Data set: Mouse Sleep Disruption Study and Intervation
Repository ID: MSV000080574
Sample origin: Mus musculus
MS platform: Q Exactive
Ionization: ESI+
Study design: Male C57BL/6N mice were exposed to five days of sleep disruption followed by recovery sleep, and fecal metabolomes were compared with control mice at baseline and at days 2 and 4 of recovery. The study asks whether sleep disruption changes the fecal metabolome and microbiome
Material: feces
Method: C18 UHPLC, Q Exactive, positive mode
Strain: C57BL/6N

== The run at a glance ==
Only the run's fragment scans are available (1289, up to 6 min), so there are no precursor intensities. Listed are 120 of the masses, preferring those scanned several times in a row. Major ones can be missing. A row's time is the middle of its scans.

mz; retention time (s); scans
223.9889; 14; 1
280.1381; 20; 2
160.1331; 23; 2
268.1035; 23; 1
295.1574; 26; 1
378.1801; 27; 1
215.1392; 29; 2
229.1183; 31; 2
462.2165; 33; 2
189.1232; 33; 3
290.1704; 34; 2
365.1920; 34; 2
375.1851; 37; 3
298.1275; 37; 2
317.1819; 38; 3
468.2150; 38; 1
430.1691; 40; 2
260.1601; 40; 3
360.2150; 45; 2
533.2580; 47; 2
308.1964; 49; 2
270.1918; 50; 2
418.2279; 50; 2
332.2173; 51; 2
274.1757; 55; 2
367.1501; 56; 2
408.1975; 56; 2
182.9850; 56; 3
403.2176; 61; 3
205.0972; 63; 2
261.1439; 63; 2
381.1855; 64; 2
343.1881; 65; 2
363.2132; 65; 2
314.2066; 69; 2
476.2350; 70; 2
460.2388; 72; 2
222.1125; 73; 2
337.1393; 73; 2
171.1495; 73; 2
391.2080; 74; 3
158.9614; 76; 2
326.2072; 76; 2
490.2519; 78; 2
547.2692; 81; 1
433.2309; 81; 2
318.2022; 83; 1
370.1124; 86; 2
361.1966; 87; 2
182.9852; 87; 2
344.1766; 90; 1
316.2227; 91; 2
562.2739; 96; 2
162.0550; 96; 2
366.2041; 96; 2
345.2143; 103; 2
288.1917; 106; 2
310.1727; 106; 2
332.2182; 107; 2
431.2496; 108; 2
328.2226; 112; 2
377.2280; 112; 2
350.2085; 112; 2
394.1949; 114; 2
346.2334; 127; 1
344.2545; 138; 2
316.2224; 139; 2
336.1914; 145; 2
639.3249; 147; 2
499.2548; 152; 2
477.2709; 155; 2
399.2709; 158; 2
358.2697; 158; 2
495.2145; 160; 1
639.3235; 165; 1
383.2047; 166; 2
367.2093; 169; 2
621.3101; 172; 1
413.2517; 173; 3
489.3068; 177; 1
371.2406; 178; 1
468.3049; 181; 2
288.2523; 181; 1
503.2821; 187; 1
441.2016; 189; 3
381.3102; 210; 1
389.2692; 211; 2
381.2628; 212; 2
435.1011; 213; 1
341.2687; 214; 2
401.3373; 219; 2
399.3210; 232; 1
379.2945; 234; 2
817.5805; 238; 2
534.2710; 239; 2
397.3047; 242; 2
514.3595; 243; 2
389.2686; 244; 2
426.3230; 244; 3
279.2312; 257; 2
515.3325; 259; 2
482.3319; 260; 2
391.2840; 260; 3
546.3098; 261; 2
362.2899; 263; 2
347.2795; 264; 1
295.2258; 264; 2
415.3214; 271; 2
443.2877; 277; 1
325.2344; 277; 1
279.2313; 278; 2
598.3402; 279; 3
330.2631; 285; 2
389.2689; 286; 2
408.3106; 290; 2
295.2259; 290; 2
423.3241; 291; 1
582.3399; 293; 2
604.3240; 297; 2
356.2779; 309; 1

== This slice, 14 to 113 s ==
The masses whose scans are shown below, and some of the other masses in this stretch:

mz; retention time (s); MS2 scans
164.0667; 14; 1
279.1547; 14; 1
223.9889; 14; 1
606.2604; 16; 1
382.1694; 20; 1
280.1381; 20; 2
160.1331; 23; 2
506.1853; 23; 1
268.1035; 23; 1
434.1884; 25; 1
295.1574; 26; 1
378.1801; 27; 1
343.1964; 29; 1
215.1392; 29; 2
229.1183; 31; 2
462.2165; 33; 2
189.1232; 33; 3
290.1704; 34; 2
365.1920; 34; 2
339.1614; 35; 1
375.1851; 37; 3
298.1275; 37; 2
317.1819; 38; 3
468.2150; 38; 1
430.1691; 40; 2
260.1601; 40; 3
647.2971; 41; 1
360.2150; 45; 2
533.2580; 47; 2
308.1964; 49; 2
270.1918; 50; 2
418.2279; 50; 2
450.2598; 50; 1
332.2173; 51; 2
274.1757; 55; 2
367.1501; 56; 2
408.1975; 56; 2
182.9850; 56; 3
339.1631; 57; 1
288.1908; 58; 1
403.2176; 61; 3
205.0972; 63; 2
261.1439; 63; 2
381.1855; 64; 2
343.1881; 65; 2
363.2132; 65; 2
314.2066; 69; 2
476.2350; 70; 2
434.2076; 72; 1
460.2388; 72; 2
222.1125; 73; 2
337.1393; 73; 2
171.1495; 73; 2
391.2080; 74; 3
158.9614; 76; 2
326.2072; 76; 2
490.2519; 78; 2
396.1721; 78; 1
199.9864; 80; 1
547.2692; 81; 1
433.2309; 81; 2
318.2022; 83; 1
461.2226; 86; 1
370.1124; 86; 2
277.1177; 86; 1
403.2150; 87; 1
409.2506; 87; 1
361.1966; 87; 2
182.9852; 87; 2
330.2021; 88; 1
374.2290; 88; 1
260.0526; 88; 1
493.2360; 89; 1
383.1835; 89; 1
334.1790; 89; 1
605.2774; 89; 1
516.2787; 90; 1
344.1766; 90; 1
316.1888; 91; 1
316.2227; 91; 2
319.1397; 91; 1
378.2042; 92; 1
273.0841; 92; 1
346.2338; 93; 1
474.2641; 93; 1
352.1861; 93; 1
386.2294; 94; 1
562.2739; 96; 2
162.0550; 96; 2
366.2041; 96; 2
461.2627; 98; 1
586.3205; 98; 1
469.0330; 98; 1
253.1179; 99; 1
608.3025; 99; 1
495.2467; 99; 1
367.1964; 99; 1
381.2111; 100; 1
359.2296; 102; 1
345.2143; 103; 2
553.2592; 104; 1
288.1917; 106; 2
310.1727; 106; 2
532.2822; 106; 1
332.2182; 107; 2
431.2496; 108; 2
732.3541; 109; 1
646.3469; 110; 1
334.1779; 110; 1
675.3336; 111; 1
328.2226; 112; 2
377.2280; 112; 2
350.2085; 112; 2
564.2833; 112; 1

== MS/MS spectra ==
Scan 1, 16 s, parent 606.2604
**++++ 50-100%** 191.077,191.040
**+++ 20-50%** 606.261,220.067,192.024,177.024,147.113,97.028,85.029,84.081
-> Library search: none. No confident formula. By mass alone: 85.029 C4H5O2+, 84.081 C5H10N+. Commonly read as 84.081 (lysine or pipecolate immonium), though other structures fit.

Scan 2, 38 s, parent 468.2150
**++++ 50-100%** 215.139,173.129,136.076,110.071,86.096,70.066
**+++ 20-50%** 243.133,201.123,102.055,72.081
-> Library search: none. No confident formula. By mass alone: 102.055 C4H8NO2+, 86.096 C5H12N+, 72.081 C4H10N+, 70.066 C4H8N+. Commonly read as 86.096 (leucine or isoleucine immonium), 70.066 (proline immonium), though other structures fit.

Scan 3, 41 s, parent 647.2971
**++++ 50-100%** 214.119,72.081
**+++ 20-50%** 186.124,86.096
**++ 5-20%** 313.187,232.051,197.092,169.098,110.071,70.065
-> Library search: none. No confident formula. By mass alone: 86.096 C5H12N+, 72.081 C4H10N+, 70.065 C4H8N+. Commonly read as 86.096 (leucine or isoleucine immonium), though other structures fit.

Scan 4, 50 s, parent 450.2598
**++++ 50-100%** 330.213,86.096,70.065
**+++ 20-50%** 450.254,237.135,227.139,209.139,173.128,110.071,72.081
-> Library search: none. Candidate ion formulas, none certain: C23H36N3O6+ 0.15. By mass alone: 86.096 C5H12N+, 72.081 C4H10N+, 70.065 C4H8N+. Commonly read as 86.096 (leucine or isoleucine immonium), 70.065 (proline immonium), though other structures fit.

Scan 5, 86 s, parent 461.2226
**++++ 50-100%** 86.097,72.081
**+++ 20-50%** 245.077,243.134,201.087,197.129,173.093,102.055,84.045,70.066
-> Ion C19H33N4O9+, likely [M+H]+ of C19H32N4O9; structure open. This scan alone may not settle the call.
Peak formulas, by exact mass: 245.077: C9H13N2O6+; 243.134: C11H19N2O4+; 201.087: C8H13N2O4+; 197.129: C10H17N2O2+; 173.093: C7H13N2O3+; 102.055: C4H8NO2+; 86.097: C5H12N+; 84.045: C4H6NO+; 72.081: C4H10N+; 70.066: C4H8N+

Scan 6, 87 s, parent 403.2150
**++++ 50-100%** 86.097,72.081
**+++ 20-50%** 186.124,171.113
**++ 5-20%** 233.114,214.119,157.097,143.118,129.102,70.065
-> Ion formula probably C17H31N4O7+.
Peak formulas, by exact mass: 233.114: C9H17N2O5+; 214.119: C9H16N3O3+; 186.124: C8H16N3O2+; 171.113: C8H15N2O2+; 157.097: C7H13N2O2+; 143.118: C7H15N2O+; 129.102: C6H13N2O+; 86.097: C5H12N+; 72.081: C4H10N+; 70.065: C4H8N+

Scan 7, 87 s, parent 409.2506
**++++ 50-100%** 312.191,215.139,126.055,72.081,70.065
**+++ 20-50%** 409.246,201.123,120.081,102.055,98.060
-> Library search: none. Candidate ion formulas, none certain: C22H37N2O3S+ 0.14. By mass alone: 102.055 C4H8NO2+, 72.081 C4H10N+, 70.065 C4H8N+. Commonly read as 70.065 (proline immonium), though other structures fit.

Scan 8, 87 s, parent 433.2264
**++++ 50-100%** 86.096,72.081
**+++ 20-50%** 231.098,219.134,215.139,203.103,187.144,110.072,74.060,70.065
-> Ion C18H33N4O8+, likely [M+H]+ of C18H32N4O8; structure open. This scan alone may not settle the call.
Peak formulas, by exact mass: 231.098: C9H15N2O5+; 219.134: C9H19N2O4+; 215.139: C10H19N2O3+; 203.103: C8H15N2O4+; 187.144: C9H19N2O2+; 110.072: C5H8N3+; 86.096: C5H12N+; 74.060: C3H8NO+; 72.081: C4H10N+; 70.065: C4H8N+

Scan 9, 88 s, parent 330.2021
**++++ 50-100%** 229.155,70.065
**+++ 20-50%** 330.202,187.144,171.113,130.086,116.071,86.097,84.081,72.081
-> Ion C15H28N3O5+, likely [M+H]+ of C15H27N3O5; structure open. Likely class: Carboxylic acids and derivatives.
Peak formulas, by exact mass: 330.202: C15H28N3O5+ precursor; 229.155: C11H21N2O3+; 187.144: C9H19N2O2+; 171.113: C8H15N2O2+; 130.086: C6H12NO2+; 116.071: C5H10NO2+; 86.097: C5H12N+; 84.081: C5H10N+; 72.081: C4H10N+; 70.065: C4H8N+
Possible structures for C15H27N3O5 [M+H]+ (probability): Thr-Ile-Pro, CCC(C)C(NC(=O)C(N)C(C)O)C(=O)N1CCCC1C(=O)O 18%; Thr-Pro-Ile, CCC(C)C(NC(=O)C1CCCN1C(=O)C(N)C(C)O)C(=O)O 4%; something else 78%

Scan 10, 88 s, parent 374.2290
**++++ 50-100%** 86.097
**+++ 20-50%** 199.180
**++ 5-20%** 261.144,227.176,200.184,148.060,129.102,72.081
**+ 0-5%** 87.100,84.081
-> [M+H]+ of C17H31N3O6; a weak lead is Ile-Ile-Glu, CCC(C)C(N)C(=O)NC(C(=O)NC(CCC(=O)O)C(=O)O)C(C)CC or something close to it.
Peak formulas, by exact mass: 261.144: C11H21N2O5+; 227.176: C12H23N2O2+; 199.180: C11H23N2O+; 148.060: C5H10NO4+; 129.102: C6H13N2O+; 86.097: C5H12N+; 84.081: C5H10N+; 72.081: C4H10N+
Possible structures for C17H31N3O6 [M+H]+ (probability): Ile-Ile-Glu, CCC(C)C(N)C(=O)NC(C(=O)NC(CCC(=O)O)C(=O)O)C(C)CC 17%; Leu-Leu-Glu, CC(C)CC(N)C(=O)NC(CC(C)C)C(=O)NC(CCC(=O)O)C(=O)O 10%; Ile-Leu-Glu, CCC(C)C(N)C(=O)NC(CC(C)C)C(=O)NC(CCC(=O)O)C(=O)O 7%; Leu-Ile-Glu, CCC(C)C(NC(=O)C(N)CC(C)C)C(=O)NC(CCC(=O)O)C(=O)O 5%; something else 61%

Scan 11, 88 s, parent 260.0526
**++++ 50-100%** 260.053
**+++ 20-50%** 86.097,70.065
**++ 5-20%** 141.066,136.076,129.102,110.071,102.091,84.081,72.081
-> Ion formula C11H11NNaO5+; adduct and structure open. Another ion of the same compound would help confirm this.

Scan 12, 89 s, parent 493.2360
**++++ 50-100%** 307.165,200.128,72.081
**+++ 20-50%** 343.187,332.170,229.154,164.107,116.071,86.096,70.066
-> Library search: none. Candidate ion formulas, none certain: C25H37N2O6S+ 0.35. By mass alone: 164.107 C10H14NO+, 116.071 C5H10NO2+, 86.096 C5H12N+, 72.081 C4H10N+, 70.066 C4H8N+. Commonly read as 86.096 (leucine or isoleucine immonium), 70.066 (proline immonium), though other structures fit.

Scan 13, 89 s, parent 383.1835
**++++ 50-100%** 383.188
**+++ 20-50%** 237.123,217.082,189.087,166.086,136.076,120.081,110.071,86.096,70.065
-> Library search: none. No confident formula. By mass alone: 86.096 C5H12N+, 70.065 C4H8N+. Commonly read as 86.096 (leucine or isoleucine immonium), 70.065 (proline immonium), though other structures fit.

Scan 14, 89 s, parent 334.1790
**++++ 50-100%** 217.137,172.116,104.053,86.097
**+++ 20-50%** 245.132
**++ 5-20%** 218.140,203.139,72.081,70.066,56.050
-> [M+H]+ of C14H27N3O4S; a weak lead is Met-Leu-Ala, CSCCC(N)C(=O)NC(CC(C)C)C(=O)NC(C)C(=O)O or something close to it.
Peak formulas, by exact mass: 245.132: C11H21N2O2S+ loss of C3H7NO2; 217.137: C10H21N2OS+; 203.139: C9H19N2O3+; 172.116: C9H18NS+; 104.053: C4H10NS+; 86.097: C5H12N+; 72.081: C4H10N+; 70.066: C4H8N+; 56.050: C3H6N+
Possible structures for C14H27N3O4S [M+H]+ (probability): Met-Leu-Ala, CSCCC(N)C(=O)NC(CC(C)C)C(=O)NC(C)C(=O)O 14%; Met-Ile-Ala, CCC(C)C(NC(=O)C(N)CCSC)C(=O)NC(C)C(=O)O 9%; something else 77%

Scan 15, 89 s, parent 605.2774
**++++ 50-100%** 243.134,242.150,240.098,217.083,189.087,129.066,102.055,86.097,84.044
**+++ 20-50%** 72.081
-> Ion C24H41N6O12+, likely [M+H]+ of C24H40N6O12; structure open. This scan alone may not settle the call.
Peak formulas, by exact mass: 242.150: C11H20N3O3+; 240.098: C10H14N3O4+; 129.066: C5H9N2O2+; 102.055: C4H8NO2+; 86.097: C5H12N+; 84.044: C4H6NO+; 72.081: C4H10N+

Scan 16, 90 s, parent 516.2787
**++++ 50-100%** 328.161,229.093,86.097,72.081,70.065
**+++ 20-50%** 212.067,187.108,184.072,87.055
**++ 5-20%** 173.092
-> Ion C21H38N7O8+, likely [M+H]+ of C21H37N7O8; structure open. This scan alone may not settle the call.
Peak formulas, by exact mass: 328.161: C13H22N5O5+; 187.108: C8H15N2O3+; 184.072: C7H10N3O3+; 173.092: C7H13N2O3+; 87.055: C3H7N2O+; 86.097: C5H12N+; 72.081: C4H10N+; 70.065: C4H8N+

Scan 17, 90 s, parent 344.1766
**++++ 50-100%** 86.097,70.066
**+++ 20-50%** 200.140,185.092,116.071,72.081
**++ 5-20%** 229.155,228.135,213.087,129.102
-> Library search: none. No confident formula. By mass alone: 116.071 C5H10NO2+, 86.097 C5H12N+, 72.081 C4H10N+, 70.066 C4H8N+. Commonly read as 86.097 (leucine or isoleucine immonium), 70.066 (proline immonium), though other structures fit.

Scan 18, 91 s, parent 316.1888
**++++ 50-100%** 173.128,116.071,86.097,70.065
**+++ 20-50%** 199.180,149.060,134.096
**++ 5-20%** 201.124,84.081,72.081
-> Ion C14H26N3O5+, likely [M+H]+ of C14H25N3O5; structure open.
Peak formulas, by exact mass: 201.124: C9H17N2O3+; 199.180: C11H23N2O+; 173.128: C8H17N2O2+; 149.060: C9H9O2+; 134.096: C9H12N+; 116.071: C5H10NO2+; 86.097: C5H12N+; 84.081: C5H10N+; 72.081: C4H10N+; 70.065: C4H8N+
Possible structures for C14H25N3O5 [M+H]+ (probability): Ser-Ile-Pro, CCC(C)C(NC(=O)C(N)CO)C(=O)N1CCCC1C(=O)O 17%; Ser-Leu-Pro, CC(C)CC(NC(=O)C(N)CO)C(=O)N1CCCC1C(=O)O 5%; Ile-Ser-Pro, CCC(C)C(N)C(=O)NC(CO)C(=O)N1CCCC1C(=O)O 5%; something else 73%

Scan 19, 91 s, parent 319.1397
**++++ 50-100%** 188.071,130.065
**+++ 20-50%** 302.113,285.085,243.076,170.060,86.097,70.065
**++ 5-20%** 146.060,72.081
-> Likely Asn-Trp, NC(=O)CC(N)C(=O)NC(Cc1c[nH]c2ccccc12)C(=O)O or a close isomer (C15H18N4O4, [M+H]+).
Peak formulas, by exact mass: 302.113: C15H16N3O4+ loss of NH3; 243.076: C13H11N2O3+ loss of C2H8N2O; 188.071: C11H10NO2+; 170.060: C11H8NO+; 146.060: C9H8NO+; 130.065: C9H8N+; 86.097: C5H12N+; 72.081: C4H10N+; 70.065: C4H8N+

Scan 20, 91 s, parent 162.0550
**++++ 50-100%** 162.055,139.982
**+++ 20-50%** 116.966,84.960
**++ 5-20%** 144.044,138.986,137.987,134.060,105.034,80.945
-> Ion formula C9H8NO2+; adduct and structure open. May be an in-source fragment. Some main peaks are unassigned, so the spectrum may be mixed.

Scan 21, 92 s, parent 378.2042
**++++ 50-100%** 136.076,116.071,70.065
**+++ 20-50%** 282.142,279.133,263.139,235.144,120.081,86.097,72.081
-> Ion C19H28N3O5+, likely [M+H]+ of C19H27N3O5; structure open. This scan alone may not settle the call.
Peak formulas, by exact mass: 279.133: C14H19N2O4+ loss of C5H9NO; 263.139: C14H19N2O3+; 235.144: C13H19N2O2+; 136.076: C8H10NO+; 116.071: C5H10NO2+; 86.097: C5H12N+; 72.081: C4H10N+; 70.065: C4H8N+
Possible structures for C19H27N3O5 [M+H]+ (probability): Val-Tyr-Pro, CC(C)C(N)C(=O)NC(Cc1ccc(O)cc1)C(=O)N1CCCC1C(=O)O 22%; Tyr-Val-Pro, CC(C)C(NC(=O)C(N)Cc1ccc(O)cc1)C(=O)N1CCCC1C(=O)O 16%; something else 62%

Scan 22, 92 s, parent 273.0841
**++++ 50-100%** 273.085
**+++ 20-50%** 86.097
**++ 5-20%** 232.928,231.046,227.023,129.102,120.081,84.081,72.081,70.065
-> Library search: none. No confident formula. By mass alone: 86.097 C5H12N+, 84.081 C5H10N+, 72.081 C4H10N+, 70.065 C4H8N+. Commonly read as 86.097 (leucine or isoleucine immonium), 84.081 (lysine or pipecolate immonium), 70.065 (proline immonium), though other structures fit.

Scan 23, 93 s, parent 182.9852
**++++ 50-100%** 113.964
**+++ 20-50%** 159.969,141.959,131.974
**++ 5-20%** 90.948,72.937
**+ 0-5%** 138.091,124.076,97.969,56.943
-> Likely inorganic or metal-containing ion.

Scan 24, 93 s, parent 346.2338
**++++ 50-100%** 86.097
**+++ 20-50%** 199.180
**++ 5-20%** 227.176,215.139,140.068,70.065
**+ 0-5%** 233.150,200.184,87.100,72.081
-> [M+H]+ of C16H31N3O5; a weak lead is Leu-Leu-Thr, CC(C)CC(N)C(=O)NC(CC(C)C)C(=O)NC(C(=O)O)C(C)O or something close to it.
Peak formulas, by exact mass: 233.150: C10H21N2O4+; 227.176: C12H23N2O2+; 215.139: C10H19N2O3+; 199.180: C11H23N2O+; 86.097: C5H12N+; 72.081: C4H10N+; 70.065: C4H8N+

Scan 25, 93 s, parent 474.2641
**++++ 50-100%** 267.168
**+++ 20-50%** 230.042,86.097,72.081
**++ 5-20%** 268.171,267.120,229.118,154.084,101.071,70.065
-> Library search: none. No confident formula. By mass alone: 101.071 C4H9N2O+, 86.097 C5H12N+, 72.081 C4H10N+, 70.065 C4H8N+. Commonly read as 86.097 (leucine or isoleucine immonium), though other structures fit.

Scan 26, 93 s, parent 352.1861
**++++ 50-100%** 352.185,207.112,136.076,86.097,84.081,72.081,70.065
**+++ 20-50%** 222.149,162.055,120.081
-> [M+H]+ of C17H25N3O5; a weak lead is Ala-Tyr-Val, CC(N)C(=O)NC(Cc1ccc(O)cc1)C(=O)NC(C(=O)O)C(C)C or something close to it.
Peak formulas, by exact mass: 352.185: C17H26N3O5+ precursor; 222.149: C13H20NO2+; 207.112: C11H15N2O2+; 162.055: C9H8NO2+; 136.076: C8H10NO+; 86.097: C5H12N+; 84.081: C5H10N+; 72.081: C4H10N+; 70.065: C4H8N+

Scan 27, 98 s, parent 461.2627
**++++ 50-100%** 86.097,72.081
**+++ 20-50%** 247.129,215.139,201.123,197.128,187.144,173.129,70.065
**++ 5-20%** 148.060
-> Ion C20H37N4O8+, likely [M+H]+ of C20H36N4O8; structure open. This scan alone may not settle the call.
Peak formulas, by exact mass: 247.129: C10H19N2O5+; 215.139: C10H19N2O3+; 201.123: C9H17N2O3+; 197.128: C10H17N2O2+; 187.144: C9H19N2O2+; 173.129: C8H17N2O2+; 148.060: C5H10NO4+; 86.097: C5H12N+; 72.081: C4H10N+; 70.065: C4H8N+

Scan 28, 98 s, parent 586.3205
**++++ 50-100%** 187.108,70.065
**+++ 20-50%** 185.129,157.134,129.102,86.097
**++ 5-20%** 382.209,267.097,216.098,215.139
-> Ion C25H44N7O9+, likely [M+H]+ of C25H43N7O9; structure open.
Peak formulas, by exact mass: 267.097: C12H15N2O5+; 215.139: C10H19N2O3+; 187.108: C8H15N2O3+; 185.129: C9H17N2O2+; 157.134: C8H17N2O+; 129.102: C6H13N2O+; 86.097: C5H12N+; 70.065: C4H8N+

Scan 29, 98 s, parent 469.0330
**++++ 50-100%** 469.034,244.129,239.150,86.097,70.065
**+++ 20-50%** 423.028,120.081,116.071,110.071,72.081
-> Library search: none. No confident formula. Losses from the precursor: CH2O2 to 423.028. By mass alone: 116.071 C5H10NO2+, 86.097 C5H12N+, 72.081 C4H10N+, 70.065 C4H8N+. Commonly read as 86.097 (leucine or isoleucine immonium), 70.065 (proline immonium), though other structures fit.

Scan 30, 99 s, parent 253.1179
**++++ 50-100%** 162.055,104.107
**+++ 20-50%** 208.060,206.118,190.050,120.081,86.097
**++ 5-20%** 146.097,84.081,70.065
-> Ion C12H17N2O4+, likely [M+NH4]+ of C12H13NO4; structure open.
Peak formulas, by exact mass: 208.060: C10H10NO4+ loss of C2H7N; 190.050: C10H8NO3+; 162.055: C9H8NO2+ loss of C3H9NO2; 146.097: C10H12N+; 86.097: C5H12N+; 84.081: C5H10N+; 70.065: C4H8N+

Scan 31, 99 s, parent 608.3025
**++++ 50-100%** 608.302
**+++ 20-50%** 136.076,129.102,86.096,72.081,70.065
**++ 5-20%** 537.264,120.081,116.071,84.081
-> Appears at about the same time as scan 28, and together they fit one molecule, C25H43N7O9, as [M+H]+ there and [M+Na]+ here. That would make the ion C25H43N7NaO9+.
Peak formulas, by exact mass: 608.302: C25H43N7NaO9+ precursor; 136.076: C8H10NO+; 129.102: C6H13N2O+; 116.071: C5H10NO2+; 86.096: C5H12N+; 84.081: C5H10N+; 72.081: C4H10N+; 70.065: C4H8N+

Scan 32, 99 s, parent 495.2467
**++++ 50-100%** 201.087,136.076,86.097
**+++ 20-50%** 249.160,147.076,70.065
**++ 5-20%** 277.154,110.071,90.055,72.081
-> Ion C23H35N4O8+, likely [M+H]+ of C23H34N4O8; structure open. This scan alone may not settle the call.
Peak formulas, by exact mass: 277.154: C15H21N2O3+; 249.160: C14H21N2O2+; 201.087: C8H13N2O4+; 147.076: C5H11N2O3+; 136.076: C8H10NO+; 110.071: C5H8N3+; 90.055: C3H8NO2+; 86.097: C5H12N+; 72.081: C4H10N+; 70.065: C4H8N+

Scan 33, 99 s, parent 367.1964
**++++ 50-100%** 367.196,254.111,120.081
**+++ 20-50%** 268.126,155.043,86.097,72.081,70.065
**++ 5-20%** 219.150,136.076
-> Ion C15H28N4NaO5+, likely [M+Na]+ of C15H28N4O5; structure open.
Peak formulas, by exact mass: 367.196: C15H28N4NaO5+ precursor; 268.126: C10H19N3NaO4+ loss of C5H9NO; 254.111: C9H17N3NaO4+; 219.150: C13H19N2O+; 155.043: C4H8N2NaO3+; 136.076: C8H10NO+; 86.097: C5H12N+; 72.081: C4H10N+; 70.065: C4H8N+

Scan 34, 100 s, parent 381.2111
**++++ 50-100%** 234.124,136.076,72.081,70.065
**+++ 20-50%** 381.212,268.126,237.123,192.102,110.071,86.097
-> Ion C16H30N4NaO5+, likely [M+Na]+ of C16H30N4O5; structure open. Another ion of the same compound would help confirm this.
Peak formulas, by exact mass: 381.212: C16H30N4NaO5+ precursor; 268.126: C10H19N3NaO4+; 192.102: C11H14NO2+; 136.076: C8H10NO+; 110.071: C5H8N3+; 86.097: C5H12N+; 72.081: C4H10N+; 70.065: C4H8N+

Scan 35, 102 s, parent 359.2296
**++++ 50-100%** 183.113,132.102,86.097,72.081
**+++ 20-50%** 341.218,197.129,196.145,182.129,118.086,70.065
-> Elutes with scan 34, and the two masses fit one molecule, C16H30N4O5, as [M+Na]+ there and [M+H]+ here. [M+H]+ of C16H30N4O5; a weak lead is Gln-Val-Leu, CC(C)CC(NC(=O)C(NC(=O)C(N)CCC(N)=O)C(C)C)C(=O)O or something close to it.
Peak formulas, by exact mass: 341.218: C16H29N4O4+ loss of H2O; 197.129: C10H17N2O2+; 196.145: C10H18N3O+; 183.113: C9H15N2O2+; 182.129: C9H16N3O+; 132.102: C6H14NO2+; 118.086: C5H12NO2+; 86.097: C5H12N+; 72.081: C4H10N+; 70.065: C4H8N+
Possible structures for C16H30N4O5 [M+H]+ (probability): Gln-Val-Leu, CC(C)CC(NC(=O)C(NC(=O)C(N)CCC(N)=O)C(C)C)C(=O)O 33%; Gln-Val-Ile, CCC(C)C(NC(=O)C(NC(=O)C(N)CCC(N)=O)C(C)C)C(=O)O 12%; something else 55%

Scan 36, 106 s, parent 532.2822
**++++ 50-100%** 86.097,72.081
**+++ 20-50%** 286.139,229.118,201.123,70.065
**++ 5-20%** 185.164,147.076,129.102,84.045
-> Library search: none. No confident formula. By mass alone: 147.076 C5H11N2O3+, 86.097 C5H12N+, 84.045 C4H6NO+, 72.081 C4H10N+, 70.065 C4H8N+. Commonly read as 86.097 (leucine or isoleucine immonium), 84.045 (glutamate or glutamine fragment), 70.065 (proline immonium), though other structures fit.

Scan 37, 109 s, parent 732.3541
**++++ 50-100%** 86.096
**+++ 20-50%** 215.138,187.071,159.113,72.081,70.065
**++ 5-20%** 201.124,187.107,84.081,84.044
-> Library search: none. No confident formula. By mass alone: 86.096 C5H12N+, 84.081 C5H10N+, 84.044 C4H6NO+, 72.081 C4H10N+, 70.065 C4H8N+. Commonly read as 86.096 (leucine or isoleucine immonium), 70.065 (proline immonium), though other structures fit.

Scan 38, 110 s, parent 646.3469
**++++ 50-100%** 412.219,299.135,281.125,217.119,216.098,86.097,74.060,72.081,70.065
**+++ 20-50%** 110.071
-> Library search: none. No confident formula. By mass alone: 86.097 C5H12N+, 74.060 C3H8NO+, 72.081 C4H10N+, 70.065 C4H8N+. Commonly read as 86.097 (leucine or isoleucine immonium), 70.065 (proline immonium), though other structures fit.

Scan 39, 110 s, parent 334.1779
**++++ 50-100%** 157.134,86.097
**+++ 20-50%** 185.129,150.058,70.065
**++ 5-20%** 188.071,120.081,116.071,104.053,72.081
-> [M+H]+ of C14H27N3O4S; a weak lead is Ala-Leu-Met, CSCCC(NC(=O)C(CC(C)C)NC(=O)C(C)N)C(=O)O or something close to it.
Peak formulas, by exact mass: 185.129: C9H17N2O2+; 157.134: C8H17N2O+; 150.058: C5H12NO2S+; 116.071: C5H10NO2+; 104.053: C4H10NS+; 86.097: C5H12N+; 72.081: C4H10N+; 70.065: C4H8N+
Possible structures for C14H27N3O4S [M+H]+ (probability): Ala-Leu-Met, CSCCC(NC(=O)C(CC(C)C)NC(=O)C(C)N)C(=O)O 20%; Ala-Ile-Met, CCC(C)C(NC(=O)C(C)N)C(=O)NC(CCSC)C(=O)O 12%; something else 68%

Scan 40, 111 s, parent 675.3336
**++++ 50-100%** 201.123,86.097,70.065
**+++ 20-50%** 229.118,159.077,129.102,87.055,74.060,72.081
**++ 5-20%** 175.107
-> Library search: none. No confident formula. By mass alone: 87.055 C3H7N2O+, 86.097 C5H12N+, 74.060 C3H8NO+, 72.081 C4H10N+, 70.065 C4H8N+. Commonly read as 86.097 (leucine or isoleucine immonium), 70.065 (proline immonium), though other structures fit.

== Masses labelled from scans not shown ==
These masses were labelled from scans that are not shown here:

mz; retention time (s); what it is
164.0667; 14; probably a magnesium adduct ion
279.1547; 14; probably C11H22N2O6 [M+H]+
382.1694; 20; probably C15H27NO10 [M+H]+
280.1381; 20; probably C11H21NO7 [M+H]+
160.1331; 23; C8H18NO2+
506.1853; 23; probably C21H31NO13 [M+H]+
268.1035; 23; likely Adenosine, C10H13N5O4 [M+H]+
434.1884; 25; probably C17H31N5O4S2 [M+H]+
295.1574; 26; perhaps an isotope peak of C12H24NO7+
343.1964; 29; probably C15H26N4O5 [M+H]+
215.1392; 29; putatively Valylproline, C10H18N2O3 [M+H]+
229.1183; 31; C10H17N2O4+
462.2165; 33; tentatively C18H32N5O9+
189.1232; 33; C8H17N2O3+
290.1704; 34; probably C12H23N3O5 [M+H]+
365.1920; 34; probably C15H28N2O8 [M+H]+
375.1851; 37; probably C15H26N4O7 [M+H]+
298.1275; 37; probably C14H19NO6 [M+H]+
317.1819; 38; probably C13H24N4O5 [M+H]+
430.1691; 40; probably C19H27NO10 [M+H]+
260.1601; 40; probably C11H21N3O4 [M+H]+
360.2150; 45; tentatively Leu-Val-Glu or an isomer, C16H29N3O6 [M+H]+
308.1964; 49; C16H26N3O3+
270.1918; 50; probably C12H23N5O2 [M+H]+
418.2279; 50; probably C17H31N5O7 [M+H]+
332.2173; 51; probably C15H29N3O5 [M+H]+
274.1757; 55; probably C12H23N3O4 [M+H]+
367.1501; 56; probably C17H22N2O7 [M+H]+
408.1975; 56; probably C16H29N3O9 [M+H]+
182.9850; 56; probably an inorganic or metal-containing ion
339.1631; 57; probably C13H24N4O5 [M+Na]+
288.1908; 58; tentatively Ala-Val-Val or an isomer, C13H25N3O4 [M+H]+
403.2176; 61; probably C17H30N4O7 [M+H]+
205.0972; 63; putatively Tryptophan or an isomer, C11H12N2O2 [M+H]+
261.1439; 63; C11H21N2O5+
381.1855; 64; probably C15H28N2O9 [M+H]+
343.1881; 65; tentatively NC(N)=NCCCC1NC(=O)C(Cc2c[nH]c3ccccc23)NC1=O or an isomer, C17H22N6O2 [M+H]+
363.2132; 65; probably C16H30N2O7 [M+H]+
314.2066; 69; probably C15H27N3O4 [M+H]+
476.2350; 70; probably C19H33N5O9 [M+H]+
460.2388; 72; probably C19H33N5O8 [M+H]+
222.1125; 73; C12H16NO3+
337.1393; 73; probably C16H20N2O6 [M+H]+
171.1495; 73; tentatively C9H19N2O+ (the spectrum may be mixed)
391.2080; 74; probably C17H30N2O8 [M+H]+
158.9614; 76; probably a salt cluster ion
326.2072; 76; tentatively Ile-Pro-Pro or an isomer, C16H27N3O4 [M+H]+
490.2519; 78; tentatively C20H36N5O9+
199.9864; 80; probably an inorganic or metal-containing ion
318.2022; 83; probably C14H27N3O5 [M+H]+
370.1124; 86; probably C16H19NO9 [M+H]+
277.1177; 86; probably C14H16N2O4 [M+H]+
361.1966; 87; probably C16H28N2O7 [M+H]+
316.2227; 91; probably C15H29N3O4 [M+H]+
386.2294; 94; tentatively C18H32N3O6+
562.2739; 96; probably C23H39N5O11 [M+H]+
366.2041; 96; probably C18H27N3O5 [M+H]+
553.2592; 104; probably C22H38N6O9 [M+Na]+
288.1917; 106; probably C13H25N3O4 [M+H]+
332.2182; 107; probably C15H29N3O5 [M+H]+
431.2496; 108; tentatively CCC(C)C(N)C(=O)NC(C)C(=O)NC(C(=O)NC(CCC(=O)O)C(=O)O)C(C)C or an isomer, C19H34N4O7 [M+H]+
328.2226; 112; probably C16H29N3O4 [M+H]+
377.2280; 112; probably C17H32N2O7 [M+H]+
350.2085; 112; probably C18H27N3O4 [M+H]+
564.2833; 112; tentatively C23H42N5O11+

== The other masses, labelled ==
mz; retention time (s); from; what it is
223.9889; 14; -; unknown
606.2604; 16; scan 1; unknown
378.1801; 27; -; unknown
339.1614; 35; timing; probably [M+Na]+ of the molecule that gives 317.1819 (C13H24N4O5)
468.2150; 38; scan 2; unknown
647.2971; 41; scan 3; unknown
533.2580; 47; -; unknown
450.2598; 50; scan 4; unknown
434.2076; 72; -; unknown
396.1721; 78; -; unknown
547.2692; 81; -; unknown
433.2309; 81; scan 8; probably C18H32N4O8 [M+H]+
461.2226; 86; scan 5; probably C19H32N4O9 [M+H]+
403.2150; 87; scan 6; tentatively C17H31N4O7+
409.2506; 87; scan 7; unknown
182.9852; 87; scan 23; probably an inorganic or metal-containing ion
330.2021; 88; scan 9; probably C15H27N3O5 [M+H]+
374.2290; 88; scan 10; tentatively Ile-Ile-Glu or an isomer, C17H31N3O6 [M+H]+
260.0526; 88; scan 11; probably C11H11NNaO5+
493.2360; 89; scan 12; unknown
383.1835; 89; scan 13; unknown
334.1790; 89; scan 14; tentatively Met-Leu-Ala or an isomer, C14H27N3O4S [M+H]+
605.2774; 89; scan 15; probably C24H40N6O12 [M+H]+
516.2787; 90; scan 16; probably C21H37N7O8 [M+H]+
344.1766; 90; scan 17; unknown
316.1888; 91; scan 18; probably C14H25N3O5 [M+H]+
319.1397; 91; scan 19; likely Asn-Trp or an isomer, C15H18N4O4 [M+H]+
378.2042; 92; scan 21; probably C19H27N3O5 [M+H]+
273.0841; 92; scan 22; unknown
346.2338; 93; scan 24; tentatively Leu-Leu-Thr or an isomer, C16H31N3O5 [M+H]+
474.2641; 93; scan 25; unknown
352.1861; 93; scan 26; tentatively Ala-Tyr-Val or an isomer, C17H25N3O5 [M+H]+
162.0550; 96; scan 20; probably C9H8NO2+ (the spectrum may be mixed)
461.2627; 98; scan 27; probably C20H36N4O8 [M+H]+
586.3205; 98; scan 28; probably C25H43N7O9 [M+H]+
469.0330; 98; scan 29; unknown
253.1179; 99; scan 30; probably C12H13NO4 [M+NH4]+
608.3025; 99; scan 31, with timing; probably [M+Na]+ of the molecule that gives 586.3205 (C25H43N7O9)
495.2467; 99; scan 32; probably C23H34N4O8 [M+H]+
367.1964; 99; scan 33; probably C15H28N4O5 [M+Na]+
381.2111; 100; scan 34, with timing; probably [M+Na]+ of the molecule that gives 359.2296 (tentatively Gln-Val-Leu or an isomer)
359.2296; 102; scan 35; tentatively Gln-Val-Leu or an isomer, C16H30N4O5 [M+H]+
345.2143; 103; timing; probably [M+H]+ of the molecule that gives 367.1964 (C15H28N4O5)
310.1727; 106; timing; probably [M+Na]+ of the molecule that gives 288.1917 (C13H25N3O4)
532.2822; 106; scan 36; unknown
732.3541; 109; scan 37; unknown
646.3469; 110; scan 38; unknown
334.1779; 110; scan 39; tentatively Ala-Leu-Met or an isomer, C14H27N3O4S [M+H]+
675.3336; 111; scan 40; unknown

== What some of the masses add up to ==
- At 38 s, 2 masses probably come from one molecule, C13H24N4O5: 317.1819 [M+H]+ and 339.1614 [M+Na]+.
- At 98 s, 2 masses probably come from one molecule, C25H43N7O9: 586.3205 [M+H]+ and 608.3025 [M+Na]+.
- At 99 s, 2 masses probably come from one molecule, C15H28N4O5: 367.1964 [M+Na]+ and 345.2143 [M+H]+.
- At 102 s, 2 masses probably come from one molecule, tentatively Gln-Val-Leu or an isomer (C16H30N4O5): 359.2296 [M+H]+ and 381.2111 [M+Na]+.
- At 106 s, 2 masses probably come from one molecule, C13H25N3O4: 288.1917 [M+H]+ and 310.1727 [M+Na]+.